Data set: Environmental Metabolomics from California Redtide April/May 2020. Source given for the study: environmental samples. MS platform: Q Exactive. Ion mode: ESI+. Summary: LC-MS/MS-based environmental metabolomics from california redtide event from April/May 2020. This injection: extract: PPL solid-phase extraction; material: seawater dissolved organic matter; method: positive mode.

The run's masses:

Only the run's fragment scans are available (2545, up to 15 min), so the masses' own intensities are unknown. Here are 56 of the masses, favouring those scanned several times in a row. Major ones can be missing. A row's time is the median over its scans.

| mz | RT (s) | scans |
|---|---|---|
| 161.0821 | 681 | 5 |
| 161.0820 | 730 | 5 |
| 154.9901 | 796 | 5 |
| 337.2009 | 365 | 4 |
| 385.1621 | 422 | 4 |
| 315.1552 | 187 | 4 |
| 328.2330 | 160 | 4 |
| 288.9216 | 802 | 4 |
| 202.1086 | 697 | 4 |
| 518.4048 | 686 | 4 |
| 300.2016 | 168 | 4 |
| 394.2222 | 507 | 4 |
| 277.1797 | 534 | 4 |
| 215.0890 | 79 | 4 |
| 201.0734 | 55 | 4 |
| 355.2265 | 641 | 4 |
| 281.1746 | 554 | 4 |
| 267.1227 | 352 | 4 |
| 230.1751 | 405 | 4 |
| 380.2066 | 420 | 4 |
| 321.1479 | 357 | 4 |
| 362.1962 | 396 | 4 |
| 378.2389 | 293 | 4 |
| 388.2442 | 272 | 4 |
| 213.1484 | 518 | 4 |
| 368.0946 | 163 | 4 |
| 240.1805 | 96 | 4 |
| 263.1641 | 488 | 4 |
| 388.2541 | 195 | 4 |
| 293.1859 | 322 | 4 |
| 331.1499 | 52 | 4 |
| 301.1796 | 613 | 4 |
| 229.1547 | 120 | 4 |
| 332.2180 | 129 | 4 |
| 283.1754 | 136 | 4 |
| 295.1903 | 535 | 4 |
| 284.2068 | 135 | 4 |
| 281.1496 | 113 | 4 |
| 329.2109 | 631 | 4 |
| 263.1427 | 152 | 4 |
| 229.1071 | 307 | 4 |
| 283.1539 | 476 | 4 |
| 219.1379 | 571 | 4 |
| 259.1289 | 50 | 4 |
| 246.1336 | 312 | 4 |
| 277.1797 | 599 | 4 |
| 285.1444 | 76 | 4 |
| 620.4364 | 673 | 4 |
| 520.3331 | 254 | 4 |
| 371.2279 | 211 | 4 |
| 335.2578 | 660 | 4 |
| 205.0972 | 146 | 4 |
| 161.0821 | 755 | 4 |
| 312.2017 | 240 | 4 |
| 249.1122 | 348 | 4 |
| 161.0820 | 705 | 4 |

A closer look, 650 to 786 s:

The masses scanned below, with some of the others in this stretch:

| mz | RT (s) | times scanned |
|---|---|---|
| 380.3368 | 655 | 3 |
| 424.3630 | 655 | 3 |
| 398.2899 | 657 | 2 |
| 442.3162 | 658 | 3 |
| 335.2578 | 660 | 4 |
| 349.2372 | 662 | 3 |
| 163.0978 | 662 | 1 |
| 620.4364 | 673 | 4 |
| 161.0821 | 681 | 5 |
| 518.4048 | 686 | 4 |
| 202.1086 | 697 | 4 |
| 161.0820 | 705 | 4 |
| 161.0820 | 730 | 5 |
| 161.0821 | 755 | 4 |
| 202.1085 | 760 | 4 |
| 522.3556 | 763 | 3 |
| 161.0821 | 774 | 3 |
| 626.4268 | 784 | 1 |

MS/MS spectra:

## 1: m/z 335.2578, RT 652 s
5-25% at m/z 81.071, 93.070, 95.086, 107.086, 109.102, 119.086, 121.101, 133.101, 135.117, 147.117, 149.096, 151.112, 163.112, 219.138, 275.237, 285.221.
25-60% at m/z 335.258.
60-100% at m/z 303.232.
Ion C21H35O3+, likely [M+H]+ of C21H34O3; structure open. (p = 0.90).
Peaks:
- 81.071 C6H9+
- 93.070 C7H9+
- 95.086 C7H11+
- 107.086 C8H11+
- 109.102 C8H13+
- 119.086 C9H11+
- 135.117 C10H15+
- 147.117 C11H15+
- 149.096 C10H13O+
- 151.112 C10H15O+
- 163.112 C11H15O+
- 219.138 C14H19O2+
- 275.237 C19H31O+
- 285.221 C20H29O+
- 303.232 C20H31O2+
- 335.258 C21H35O3+ (precursor)

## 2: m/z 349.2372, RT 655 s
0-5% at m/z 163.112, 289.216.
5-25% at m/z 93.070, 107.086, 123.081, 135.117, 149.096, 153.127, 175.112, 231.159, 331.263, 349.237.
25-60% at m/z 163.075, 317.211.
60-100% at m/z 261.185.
Ion formula C21H33O4+; adduct and structure open. (p = 0.99).
Peaks:
- 93.070 C7H9+
- 107.086 C8H11+
- 135.117 C10H15+
- 149.096 C10H13O+
- 153.127 C10H17O+
- 163.075 C10H11O2+
- 163.112 C11H15O+
- 175.112 C12H15O+
- 231.159 C12H23O4+
- 261.185 C17H25O2+
- 289.216 C19H29O2+
- 317.211 C20H29O3+
- 349.237 C21H33O4+ (precursor)

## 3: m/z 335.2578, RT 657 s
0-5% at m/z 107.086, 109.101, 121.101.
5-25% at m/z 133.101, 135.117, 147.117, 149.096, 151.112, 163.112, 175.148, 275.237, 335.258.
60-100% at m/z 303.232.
Level 3: related to the [M+H]+ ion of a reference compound, C=C1CCC2C(C)(C)CCCC2(C)C1CCC(=CC(=O)OC)COC(C)=O, with -C2H2O (-42.0106 Da). Likely C21H34O3, observed as [M+H]+. The formula is firmer than the structure.
Peaks:
- 107.086 C8H11+
- 109.101 C8H13+
- 135.117 C10H15+
- 147.117 C11H15+
- 151.112 C10H15O+
- 175.148 C13H19+
- 275.237 C19H31O+
- 303.232 C20H31O2+
- 335.258 C21H35O3+ (precursor)

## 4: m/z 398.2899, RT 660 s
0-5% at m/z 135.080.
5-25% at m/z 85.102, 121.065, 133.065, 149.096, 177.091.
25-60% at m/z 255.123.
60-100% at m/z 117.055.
Ion C22H40NO5+, likely [M+NH4]+ of C22H36O5; structure open. (p = 0.99).
Peaks:
- 85.102 C6H13+
- 117.055 C5H9O3+
- 121.065 C8H9O+
- 133.065 C9H9O+
- 149.096 C10H13O+
- 177.091 C11H13O2+
- 255.123 C13H19O5+

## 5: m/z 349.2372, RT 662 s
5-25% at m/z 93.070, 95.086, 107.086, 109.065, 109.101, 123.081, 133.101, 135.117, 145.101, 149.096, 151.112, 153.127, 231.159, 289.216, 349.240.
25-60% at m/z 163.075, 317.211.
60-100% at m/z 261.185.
Ion formula C21H33O4+; adduct and structure open. (p = 1.00).
Peaks:
- 93.070 C7H9+
- 95.086 C7H11+
- 107.086 C8H11+
- 109.065 C7H9O+
- 109.101 C8H13+
- 135.117 C10H15+
- 149.096 C10H13O+
- 151.112 C10H15O+
- 153.127 C10H17O+
- 163.075 C10H11O2+
- 231.159 C12H23O4+
- 261.185 C17H25O2+
- 289.216 C19H29O2+
- 317.211 C20H29O3+
- 349.240 C21H33O4+ (precursor)

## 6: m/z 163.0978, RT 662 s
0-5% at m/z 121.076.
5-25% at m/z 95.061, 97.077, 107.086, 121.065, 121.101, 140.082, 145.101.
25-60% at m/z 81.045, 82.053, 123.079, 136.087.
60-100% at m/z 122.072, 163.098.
Ion formula C8H11N4+; adduct and structure open. (p = 1.00).
Peaks:
- 81.045 C4H5N2+
- 95.061 C5H7N2+
- 97.077 C5H9N2+
- 121.076 C7H9N2+
- 122.072 C6H8N3+
- 136.087 C7H10N3+
- 163.098 C8H11N4+ (precursor)

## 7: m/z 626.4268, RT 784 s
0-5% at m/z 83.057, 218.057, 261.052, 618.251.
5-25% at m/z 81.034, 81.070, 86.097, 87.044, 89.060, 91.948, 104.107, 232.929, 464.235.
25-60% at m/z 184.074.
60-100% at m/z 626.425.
Fragments with one fitting formula: 104.107 C5H14NO+, 89.060 C4H9O2+, 87.044 C4H7O2+, 86.097 C5H12N+, 81.070 C6H9+, 81.034 C5H5O+.

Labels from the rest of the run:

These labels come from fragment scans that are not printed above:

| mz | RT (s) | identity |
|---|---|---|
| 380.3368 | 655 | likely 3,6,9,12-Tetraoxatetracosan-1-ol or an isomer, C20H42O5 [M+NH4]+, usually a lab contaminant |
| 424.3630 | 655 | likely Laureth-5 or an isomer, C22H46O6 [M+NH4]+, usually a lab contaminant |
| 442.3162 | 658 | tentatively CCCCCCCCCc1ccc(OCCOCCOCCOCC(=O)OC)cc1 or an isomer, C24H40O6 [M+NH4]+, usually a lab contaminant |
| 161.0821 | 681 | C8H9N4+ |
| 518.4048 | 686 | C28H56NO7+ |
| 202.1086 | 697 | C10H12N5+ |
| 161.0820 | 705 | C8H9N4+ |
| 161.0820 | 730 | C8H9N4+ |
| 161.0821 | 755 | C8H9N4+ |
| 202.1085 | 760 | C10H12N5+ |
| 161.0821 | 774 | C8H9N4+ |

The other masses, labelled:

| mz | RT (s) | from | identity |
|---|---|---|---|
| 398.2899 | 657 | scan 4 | probably C22H36O5 [M+NH4]+ |
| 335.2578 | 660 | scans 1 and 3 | probably C21H34O3 [M+H]+ |
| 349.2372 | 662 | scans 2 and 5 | C21H33O4+ |
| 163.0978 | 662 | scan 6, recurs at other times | C8H11N4+ (perhaps background, or a peak's tail) |
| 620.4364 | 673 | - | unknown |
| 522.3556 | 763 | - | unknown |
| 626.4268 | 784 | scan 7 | unknown |